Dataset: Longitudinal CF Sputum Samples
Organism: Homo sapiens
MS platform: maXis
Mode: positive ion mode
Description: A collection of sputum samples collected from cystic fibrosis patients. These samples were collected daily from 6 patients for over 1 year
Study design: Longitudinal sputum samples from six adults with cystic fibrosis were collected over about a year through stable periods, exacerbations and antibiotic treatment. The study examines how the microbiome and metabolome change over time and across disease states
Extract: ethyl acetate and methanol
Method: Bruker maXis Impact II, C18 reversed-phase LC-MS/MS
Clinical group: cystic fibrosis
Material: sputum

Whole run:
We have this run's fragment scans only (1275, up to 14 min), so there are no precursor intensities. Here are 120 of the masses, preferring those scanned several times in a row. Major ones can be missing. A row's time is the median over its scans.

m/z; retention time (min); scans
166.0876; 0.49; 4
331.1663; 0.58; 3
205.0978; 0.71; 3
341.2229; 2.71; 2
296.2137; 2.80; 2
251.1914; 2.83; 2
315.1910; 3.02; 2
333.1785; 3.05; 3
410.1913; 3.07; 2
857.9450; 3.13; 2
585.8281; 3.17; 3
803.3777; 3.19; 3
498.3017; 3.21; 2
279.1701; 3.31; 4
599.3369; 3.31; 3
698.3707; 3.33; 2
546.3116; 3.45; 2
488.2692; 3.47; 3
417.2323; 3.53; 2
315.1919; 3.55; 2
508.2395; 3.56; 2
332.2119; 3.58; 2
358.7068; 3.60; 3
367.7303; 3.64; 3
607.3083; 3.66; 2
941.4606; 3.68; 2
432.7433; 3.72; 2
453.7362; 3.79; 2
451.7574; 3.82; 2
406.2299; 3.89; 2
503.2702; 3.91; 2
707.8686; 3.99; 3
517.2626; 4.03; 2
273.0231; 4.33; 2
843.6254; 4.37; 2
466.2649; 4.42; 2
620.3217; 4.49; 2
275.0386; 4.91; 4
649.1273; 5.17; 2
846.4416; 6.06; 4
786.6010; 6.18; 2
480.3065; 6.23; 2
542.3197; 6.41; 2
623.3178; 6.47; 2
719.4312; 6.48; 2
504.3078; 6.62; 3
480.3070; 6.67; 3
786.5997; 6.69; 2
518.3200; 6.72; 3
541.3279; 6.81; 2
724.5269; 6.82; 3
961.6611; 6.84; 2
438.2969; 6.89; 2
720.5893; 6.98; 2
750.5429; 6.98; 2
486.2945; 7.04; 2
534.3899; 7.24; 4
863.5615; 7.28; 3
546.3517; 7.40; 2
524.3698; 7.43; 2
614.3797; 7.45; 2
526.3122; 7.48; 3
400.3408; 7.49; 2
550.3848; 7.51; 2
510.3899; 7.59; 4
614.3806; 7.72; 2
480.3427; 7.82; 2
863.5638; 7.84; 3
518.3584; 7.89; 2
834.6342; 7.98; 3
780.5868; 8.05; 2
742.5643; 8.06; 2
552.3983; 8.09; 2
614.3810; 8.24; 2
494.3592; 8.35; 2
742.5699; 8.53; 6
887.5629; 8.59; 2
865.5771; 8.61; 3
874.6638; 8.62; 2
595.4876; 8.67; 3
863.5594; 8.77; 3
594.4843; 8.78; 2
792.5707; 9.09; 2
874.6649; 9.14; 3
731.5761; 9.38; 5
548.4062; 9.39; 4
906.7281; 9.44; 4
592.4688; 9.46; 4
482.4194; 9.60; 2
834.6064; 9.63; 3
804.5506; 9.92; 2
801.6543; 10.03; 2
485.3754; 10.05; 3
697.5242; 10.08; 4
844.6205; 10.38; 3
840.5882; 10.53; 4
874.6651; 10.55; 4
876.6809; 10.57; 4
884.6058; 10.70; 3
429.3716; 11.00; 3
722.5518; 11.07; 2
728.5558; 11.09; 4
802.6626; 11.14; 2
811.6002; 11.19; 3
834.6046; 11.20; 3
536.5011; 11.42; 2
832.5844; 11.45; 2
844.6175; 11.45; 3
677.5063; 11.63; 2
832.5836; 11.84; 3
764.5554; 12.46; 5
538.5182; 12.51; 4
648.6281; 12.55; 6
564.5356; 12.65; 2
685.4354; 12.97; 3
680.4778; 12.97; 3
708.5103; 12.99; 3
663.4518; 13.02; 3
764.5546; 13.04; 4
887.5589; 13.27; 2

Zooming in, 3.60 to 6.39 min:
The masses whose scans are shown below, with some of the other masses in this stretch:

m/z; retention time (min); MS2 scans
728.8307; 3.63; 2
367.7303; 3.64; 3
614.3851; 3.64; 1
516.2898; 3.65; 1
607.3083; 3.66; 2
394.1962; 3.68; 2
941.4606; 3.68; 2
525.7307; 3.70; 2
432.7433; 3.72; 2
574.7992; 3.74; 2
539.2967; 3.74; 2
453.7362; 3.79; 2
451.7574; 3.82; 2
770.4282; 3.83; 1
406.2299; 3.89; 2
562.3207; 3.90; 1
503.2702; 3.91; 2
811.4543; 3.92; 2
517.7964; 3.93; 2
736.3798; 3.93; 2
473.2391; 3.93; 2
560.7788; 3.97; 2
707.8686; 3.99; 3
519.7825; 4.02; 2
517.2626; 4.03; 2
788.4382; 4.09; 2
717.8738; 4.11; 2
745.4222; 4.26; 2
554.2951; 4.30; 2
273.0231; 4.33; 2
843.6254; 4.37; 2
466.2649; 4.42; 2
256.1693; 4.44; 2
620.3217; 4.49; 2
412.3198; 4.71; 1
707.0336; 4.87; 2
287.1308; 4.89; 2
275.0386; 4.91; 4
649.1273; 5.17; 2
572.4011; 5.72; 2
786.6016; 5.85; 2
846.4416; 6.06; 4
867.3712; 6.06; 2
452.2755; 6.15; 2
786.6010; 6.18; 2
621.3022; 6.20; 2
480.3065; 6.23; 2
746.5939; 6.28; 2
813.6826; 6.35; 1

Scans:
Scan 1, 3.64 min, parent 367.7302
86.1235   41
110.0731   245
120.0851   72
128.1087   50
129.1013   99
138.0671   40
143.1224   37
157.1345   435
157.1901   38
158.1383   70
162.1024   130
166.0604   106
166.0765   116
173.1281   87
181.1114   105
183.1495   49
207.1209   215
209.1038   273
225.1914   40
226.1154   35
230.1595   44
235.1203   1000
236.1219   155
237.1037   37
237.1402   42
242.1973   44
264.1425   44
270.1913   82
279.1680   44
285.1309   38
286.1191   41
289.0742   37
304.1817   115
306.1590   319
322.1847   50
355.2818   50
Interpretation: Small ions: 162.1024 C9H12N3+, 157.1345 C8H17N2O+.

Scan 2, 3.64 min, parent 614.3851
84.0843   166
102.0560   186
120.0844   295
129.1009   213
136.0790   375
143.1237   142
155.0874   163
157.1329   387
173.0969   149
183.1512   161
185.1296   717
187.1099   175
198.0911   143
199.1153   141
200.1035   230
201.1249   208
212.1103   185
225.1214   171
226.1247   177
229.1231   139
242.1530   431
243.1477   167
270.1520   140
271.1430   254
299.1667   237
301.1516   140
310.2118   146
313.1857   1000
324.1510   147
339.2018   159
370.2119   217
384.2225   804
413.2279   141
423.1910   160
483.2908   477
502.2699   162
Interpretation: Likely formula C28H51N7O8 ([M+H]+, ion C28H52N7O8+). Estimated probability 0.84. Likely class: Carboxylic acids and derivatives. This scan alone may not settle the call.
Peak formulas, by exact mass:
  m/z 483.2908 C22H39N6O6+ (loss of C6H13NO2)
  m/z 423.1910 C21H29NO8+•
  m/z 413.2279 C20H33N2O7+
  m/z 370.2119 C16H28N5O5+
  m/z 301.1516 C12H21N4O5+
  m/z 229.1231 C15H17O2+
  m/z 201.1249 C9H17N2O3+
  m/z 200.1035 C8H14N3O3+
  m/z 198.0911 C13H12NO+
  m/z 187.1099 C11H13N3+•
  m/z 185.1296 C9H17N2O2+
  m/z 173.0969 C12H13O+
  m/z 102.0560 C4H8NO2+

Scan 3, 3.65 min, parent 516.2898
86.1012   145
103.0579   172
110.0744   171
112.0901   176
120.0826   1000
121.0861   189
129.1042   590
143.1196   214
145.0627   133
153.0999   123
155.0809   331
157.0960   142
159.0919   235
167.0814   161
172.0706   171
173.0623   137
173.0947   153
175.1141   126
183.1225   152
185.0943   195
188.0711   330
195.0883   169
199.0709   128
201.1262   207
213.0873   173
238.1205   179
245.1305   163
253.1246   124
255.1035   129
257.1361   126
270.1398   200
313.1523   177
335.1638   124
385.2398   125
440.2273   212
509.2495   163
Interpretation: Small ions: 159.0919 C10H11N2+. Commonly read as 159.0919 (tryptophan immonium), though other structures fit.

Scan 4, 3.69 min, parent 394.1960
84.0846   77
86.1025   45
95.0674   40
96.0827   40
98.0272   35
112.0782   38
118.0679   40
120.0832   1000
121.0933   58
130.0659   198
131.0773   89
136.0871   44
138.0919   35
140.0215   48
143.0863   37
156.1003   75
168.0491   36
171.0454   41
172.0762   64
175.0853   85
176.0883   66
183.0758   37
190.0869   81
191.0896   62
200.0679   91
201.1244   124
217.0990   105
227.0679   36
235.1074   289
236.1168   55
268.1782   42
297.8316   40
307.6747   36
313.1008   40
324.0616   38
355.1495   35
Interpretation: Ion formula probably C19H28N3O6+. Much of the strong signal is not assigned to this ion.

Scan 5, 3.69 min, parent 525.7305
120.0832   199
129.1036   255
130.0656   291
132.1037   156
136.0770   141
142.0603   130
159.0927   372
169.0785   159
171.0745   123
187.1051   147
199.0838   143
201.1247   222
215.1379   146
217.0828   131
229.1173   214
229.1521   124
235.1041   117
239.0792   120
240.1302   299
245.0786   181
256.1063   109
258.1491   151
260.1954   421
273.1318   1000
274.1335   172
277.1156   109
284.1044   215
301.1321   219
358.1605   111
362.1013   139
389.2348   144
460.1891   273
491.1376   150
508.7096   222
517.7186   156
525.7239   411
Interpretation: Small ions: 142.0603 C5H8N3O2+, 136.0770 C8H10NO+, 130.0656 C9H8N+, 129.1036 C6H13N2O+. Commonly read as 130.0656 (indole methylene), though other structures fit.

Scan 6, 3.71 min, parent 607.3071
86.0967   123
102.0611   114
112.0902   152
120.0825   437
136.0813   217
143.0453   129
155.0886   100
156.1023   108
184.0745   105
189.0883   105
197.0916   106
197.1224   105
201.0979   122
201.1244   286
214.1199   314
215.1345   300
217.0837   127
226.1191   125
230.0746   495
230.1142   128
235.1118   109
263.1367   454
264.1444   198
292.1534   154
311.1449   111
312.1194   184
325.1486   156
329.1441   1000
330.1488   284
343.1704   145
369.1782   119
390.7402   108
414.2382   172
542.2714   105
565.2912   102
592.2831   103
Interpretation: Ion formula probably C28H43N6O9+. Estimated probability 0.62.
Peak formulas, by exact mass:
  m/z 592.2831 C27H40N6O9+•
  m/z 565.2912 C27H41N4O9+ (loss of CH2N2)
  m/z 369.1782 C16H25N4O6+
  m/z 312.1194 C13H18N3O6+
  m/z 263.1367 C9H19N4O5+
  m/z 235.1118 C17H15O+
  m/z 230.1142 C9H16N3O4+
  m/z 226.1191 C10H16N3O3+
  m/z 214.1199 C9H16N3O3+
  m/z 201.1244 C9H17N2O3+
  m/z 201.0979 C7H13N4O3+
  m/z 197.0916 C9H13N2O3+
  m/z 156.1023 C8H14NO2+
  m/z 143.0453 C5H7N2O3+
  m/z 86.0967 C5H12N+

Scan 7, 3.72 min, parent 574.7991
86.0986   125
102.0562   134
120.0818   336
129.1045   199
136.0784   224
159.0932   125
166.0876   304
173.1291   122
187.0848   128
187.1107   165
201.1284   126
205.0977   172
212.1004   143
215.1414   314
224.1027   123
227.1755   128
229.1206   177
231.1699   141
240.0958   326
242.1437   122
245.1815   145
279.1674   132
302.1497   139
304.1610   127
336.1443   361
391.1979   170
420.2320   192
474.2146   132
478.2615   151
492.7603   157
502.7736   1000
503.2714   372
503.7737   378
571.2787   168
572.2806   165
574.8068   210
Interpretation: Small ions: 120.0818 C8H10N+, 102.0562 C4H8NO2+. Commonly read as 120.0818 (phenylalanine immonium), though other structures fit.

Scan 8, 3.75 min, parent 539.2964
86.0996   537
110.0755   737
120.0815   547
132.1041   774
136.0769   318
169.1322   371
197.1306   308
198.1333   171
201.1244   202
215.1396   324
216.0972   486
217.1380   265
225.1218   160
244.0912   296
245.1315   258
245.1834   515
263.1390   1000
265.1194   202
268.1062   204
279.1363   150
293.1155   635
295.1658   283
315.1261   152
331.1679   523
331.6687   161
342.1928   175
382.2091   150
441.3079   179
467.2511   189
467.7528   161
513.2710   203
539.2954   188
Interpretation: Small ions: 136.0769 C8H10NO+, 120.0815 C8H10N+. Commonly read as 136.0769 (tyrosine immonium), 120.0815 (phenylalanine immonium), though other structures fit.

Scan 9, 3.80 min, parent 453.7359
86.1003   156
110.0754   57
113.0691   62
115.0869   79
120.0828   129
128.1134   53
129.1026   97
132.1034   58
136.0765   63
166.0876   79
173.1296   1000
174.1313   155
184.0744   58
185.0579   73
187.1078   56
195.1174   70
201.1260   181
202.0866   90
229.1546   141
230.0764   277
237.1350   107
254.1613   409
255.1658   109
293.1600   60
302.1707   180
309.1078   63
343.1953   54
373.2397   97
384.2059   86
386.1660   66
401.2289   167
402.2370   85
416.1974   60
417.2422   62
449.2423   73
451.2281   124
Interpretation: Small ions: 136.0765 C8H10NO+, 132.1034 C6H14NO2+, 115.0869 C5H11N2O+.

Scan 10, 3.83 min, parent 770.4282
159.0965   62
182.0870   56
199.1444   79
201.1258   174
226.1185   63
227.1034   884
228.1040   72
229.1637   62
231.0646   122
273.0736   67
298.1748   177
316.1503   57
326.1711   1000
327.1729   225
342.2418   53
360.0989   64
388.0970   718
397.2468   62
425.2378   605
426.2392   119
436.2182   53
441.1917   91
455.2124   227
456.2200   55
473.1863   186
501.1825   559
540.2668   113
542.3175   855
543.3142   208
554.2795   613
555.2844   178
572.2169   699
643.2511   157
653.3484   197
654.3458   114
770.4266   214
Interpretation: Likely formula C35H59N7O12 ([M+H]+, ion C35H60N7O12+). Estimated probability 0.87.
Peak formulas, by exact mass:
  m/z 770.4266 C35H60N7O12+ (precursor)
  m/z 653.3484 C30H49N6O10+ (loss of C5H11NO2)
  m/z 501.1825 C20H29N4O11+
  m/z 226.1185 C10H16N3O3+
  m/z 201.1258 C12H15N3+•
  m/z 199.1444 C10H19N2O2+

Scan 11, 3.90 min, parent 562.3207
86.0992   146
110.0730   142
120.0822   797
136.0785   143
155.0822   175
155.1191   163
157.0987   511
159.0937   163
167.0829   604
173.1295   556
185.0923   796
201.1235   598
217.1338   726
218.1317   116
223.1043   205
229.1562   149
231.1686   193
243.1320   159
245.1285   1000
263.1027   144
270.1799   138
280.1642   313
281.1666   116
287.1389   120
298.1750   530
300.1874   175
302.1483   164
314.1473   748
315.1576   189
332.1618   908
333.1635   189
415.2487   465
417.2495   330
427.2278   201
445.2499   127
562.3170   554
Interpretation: Small ions: 155.1191 C8H15N2O+, 120.0822 C8H10N+. Commonly read as 120.0822 (phenylalanine immonium), though other structures fit.

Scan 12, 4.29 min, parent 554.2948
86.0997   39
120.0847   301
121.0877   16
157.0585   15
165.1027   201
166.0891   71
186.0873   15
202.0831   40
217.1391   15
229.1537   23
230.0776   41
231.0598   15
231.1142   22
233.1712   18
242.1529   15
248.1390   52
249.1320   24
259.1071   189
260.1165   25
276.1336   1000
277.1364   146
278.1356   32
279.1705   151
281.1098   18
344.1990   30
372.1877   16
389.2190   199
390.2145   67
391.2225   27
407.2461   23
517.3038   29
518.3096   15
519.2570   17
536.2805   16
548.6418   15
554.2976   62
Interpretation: Likely formula C29H39N5O6 ([M+H]+, ion C29H40N5O6+). Estimated probability 0.98. Likely class: Polypeptides.
Possible structures for C29H39N5O6 [M+H]+ (probability):
  CC(C)CC(NC(=O)C(CCC(N)=O)NC(=O)C(N)Cc1ccccc1)C(=O)NC(Cc1ccccc1)C(=O)O (in silico) (15%)
  CCC(C)C(NC(=O)C(CCC(N)=O)NC(=O)C(N)Cc1ccccc1)C(=O)NC(Cc1ccccc1)C(=O)O (in silico) (6%)
  something else (79%)
Peak formulas, by exact mass:
  m/z 554.2976 C29H40N5O6+ (precursor)
  m/z 390.2145 C19H28N5O4+ (loss of C10H12O2)
  m/z 389.2190 C20H29N4O4+ (loss of C9H11NO2)
  m/z 279.1705 C15H23N2O3+
  m/z 276.1336 C14H18N3O3+
  m/z 248.1390 C13H18N3O2+
  m/z 230.0776 C8H12N3O5+
  m/z 165.1027 C9H13N2O+

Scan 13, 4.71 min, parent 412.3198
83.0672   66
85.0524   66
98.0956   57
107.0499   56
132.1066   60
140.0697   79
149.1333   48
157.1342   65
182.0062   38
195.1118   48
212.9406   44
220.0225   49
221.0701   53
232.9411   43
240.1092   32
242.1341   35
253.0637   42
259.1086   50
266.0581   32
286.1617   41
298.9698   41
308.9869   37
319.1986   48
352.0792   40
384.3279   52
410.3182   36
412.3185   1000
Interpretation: Ion formula probably C27H42NO2+.

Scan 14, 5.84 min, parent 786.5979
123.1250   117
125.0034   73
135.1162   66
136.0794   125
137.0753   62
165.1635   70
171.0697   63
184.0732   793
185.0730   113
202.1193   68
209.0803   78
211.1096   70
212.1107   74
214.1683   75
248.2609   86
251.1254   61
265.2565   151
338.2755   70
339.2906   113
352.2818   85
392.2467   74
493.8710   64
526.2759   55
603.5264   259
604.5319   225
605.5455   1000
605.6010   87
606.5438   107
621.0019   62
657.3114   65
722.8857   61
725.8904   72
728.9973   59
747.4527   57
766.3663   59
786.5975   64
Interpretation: Level 3: PC 36:2 | C44H84NO8P | [M+H]+. Sum composition; the individual chains are not resolved.
Peak formulas, by exact mass:
  m/z 786.5975 C44H85NO8P+ (precursor)
  m/z 606.5438 C38H72NO4+ (loss of C6H13O4P)
  m/z 604.5319 C38H70NO4+ (loss of C6H15O4P)
  m/z 392.2467 C22H34NO5+
  m/z 339.2906 C21H39O3+
  m/z 211.1096 C8H20O4P+
  m/z 209.0803 C11H13O4+
  m/z 184.0732 C5H15NO4P+
  m/z 165.1635 C12H21+
  m/z 135.1162 C10H15+

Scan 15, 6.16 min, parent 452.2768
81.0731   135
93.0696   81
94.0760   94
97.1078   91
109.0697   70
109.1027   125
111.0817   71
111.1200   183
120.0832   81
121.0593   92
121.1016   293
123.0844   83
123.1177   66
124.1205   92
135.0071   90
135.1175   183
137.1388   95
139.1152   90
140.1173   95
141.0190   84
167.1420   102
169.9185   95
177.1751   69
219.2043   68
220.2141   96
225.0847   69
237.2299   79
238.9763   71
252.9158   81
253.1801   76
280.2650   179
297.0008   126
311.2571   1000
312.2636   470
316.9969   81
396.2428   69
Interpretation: Lipid: LPE 16:1 (C21H42NO7P, [M+H]+).
Peak formulas, by exact mass:
  m/z 311.2571 C19H35O3+ (loss of C2H8NO4P)
  m/z 280.2650 C18H34NO+ (loss of C3H9O6P)
  m/z 253.1801 C15H25O3+
  m/z 141.0190 C6H5O4+
  m/z 135.1175 C10H15+
  m/z 123.1177 C9H15+
  m/z 121.1016 C9H13+
  m/z 111.0817 C7H11O+
  m/z 93.0696 C7H9+

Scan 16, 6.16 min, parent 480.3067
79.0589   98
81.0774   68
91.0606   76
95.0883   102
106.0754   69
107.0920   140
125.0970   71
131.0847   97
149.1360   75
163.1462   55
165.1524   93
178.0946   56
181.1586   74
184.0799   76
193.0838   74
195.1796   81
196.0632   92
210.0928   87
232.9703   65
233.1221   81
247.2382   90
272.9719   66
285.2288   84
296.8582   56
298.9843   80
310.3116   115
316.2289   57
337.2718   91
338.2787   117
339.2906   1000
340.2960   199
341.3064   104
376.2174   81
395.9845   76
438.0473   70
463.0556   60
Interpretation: Fragments are those of a lysophosphatidylethanolamine. Mass fits LPE 18:1, C23H46NO7P, as [M+H]+. The chain is known only by its carbons and double bonds.
Peak formulas, by exact mass:
  m/z 341.3064 C21H41O3+ (loss of C2H6NO4P)
  m/z 339.2906 C21H39O3+ (loss of C2H8NO4P)
  m/z 316.2289 C20H30NO2+
  m/z 310.3116 C20H40NO+ (loss of C3H7O6P)
  m/z 210.0928 C14H12NO+
  m/z 181.1586 C12H21O+
  m/z 131.0847 C10H11+
  m/z 125.0970 C8H13O+

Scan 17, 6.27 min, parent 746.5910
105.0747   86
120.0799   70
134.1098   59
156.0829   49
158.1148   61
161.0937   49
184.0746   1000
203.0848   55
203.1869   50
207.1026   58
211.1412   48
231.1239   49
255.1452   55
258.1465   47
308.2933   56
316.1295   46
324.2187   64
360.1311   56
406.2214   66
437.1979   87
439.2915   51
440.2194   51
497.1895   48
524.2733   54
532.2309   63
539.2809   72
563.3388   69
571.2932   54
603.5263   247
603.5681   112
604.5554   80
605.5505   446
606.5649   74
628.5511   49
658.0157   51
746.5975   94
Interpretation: Ranked ion formulas (unconfirmed): C45H80NO7+ 0.54. If right, neutral C45H79NO7, [M+H]+. If C45H80NO7+: peaks explained: 606.5649 C42H72NO+, 605.5505 C39H73O4+, 604.5554 C35H74NO6+, 603.5681 C40H75O3+, 406.2214 C22H32NO6+, 324.2187 C18H30NO4+, 308.2933 C20H38NO+, 255.1452 C10H23O7+, 231.1239 C11H19O5+, 207.1026 C12H15O3+, 203.0848 C16H11+, 120.0799 C8H10N+.

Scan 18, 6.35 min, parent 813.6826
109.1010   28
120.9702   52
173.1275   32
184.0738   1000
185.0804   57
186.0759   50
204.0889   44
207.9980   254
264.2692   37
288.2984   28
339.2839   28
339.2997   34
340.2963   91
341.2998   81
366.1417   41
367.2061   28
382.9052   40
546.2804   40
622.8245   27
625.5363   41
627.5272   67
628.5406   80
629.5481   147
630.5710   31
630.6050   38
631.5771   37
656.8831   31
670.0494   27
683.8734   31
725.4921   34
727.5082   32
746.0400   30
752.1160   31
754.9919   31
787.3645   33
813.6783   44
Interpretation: Level 3: SM 42:2;O2 | C47H93N2O6P | [M+H]+.
Peak formulas, by exact mass:
  m/z 813.6783 C47H94N2O6P+ (precursor)
  m/z 627.5272 C36H72N2O4P+ (loss of C11H22O2)
  m/z 625.5363 C38H74O4P+ (loss of C9H20N2O2)
  m/z 184.0738 C5H15NO4P+

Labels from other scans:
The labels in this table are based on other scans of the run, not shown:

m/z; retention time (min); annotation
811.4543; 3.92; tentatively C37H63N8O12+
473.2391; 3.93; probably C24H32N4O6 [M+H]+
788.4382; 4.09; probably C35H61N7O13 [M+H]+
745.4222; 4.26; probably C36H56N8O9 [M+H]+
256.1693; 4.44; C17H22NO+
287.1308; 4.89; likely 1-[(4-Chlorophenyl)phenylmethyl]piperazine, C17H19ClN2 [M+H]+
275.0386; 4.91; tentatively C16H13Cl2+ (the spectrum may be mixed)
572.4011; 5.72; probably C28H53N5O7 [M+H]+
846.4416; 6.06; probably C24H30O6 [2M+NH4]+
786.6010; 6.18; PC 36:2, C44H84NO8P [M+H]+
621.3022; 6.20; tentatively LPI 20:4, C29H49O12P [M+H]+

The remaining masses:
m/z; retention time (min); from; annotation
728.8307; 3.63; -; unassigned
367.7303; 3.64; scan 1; unassigned
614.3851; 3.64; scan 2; probably C28H51N7O8 [M+H]+
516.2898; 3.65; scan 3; unassigned
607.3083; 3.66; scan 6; tentatively C28H43N6O9+
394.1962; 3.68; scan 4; tentatively C19H28N3O6+ (the spectrum may be mixed)
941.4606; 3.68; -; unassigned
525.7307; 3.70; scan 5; unassigned
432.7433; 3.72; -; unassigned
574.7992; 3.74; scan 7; unassigned
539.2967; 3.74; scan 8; unassigned
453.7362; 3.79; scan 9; unassigned
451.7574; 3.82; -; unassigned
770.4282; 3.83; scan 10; probably C35H59N7O12 [M+H]+
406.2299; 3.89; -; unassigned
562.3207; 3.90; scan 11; unassigned
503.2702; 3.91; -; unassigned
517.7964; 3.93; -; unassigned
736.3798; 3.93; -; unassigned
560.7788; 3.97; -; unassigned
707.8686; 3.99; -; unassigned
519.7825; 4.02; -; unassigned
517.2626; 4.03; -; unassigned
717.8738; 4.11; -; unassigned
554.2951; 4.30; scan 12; probably C29H39N5O6 [M+H]+
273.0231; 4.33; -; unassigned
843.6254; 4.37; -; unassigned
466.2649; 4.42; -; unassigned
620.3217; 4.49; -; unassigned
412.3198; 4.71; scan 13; tentatively C27H42NO2+
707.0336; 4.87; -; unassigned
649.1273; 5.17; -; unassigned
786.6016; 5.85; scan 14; PC 36:2, C44H84NO8P [M+H]+
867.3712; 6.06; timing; probably [2M+K]+ of the molecule that gives 846.4416 (C24H30O6)
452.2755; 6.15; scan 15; LPE 16:1, C21H42NO7P [M+H]+
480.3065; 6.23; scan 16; LPE 18:1, C23H46NO7P [M+H]+
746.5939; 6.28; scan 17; unassigned
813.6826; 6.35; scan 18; SM 42:2;O2, C47H93N2O6P [M+H]+

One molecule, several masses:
- At 6.06 min, 2 masses probably come from one molecule, C24H30O6: 846.4416 [2M+NH4]+ and 867.3712 [2M+K]+.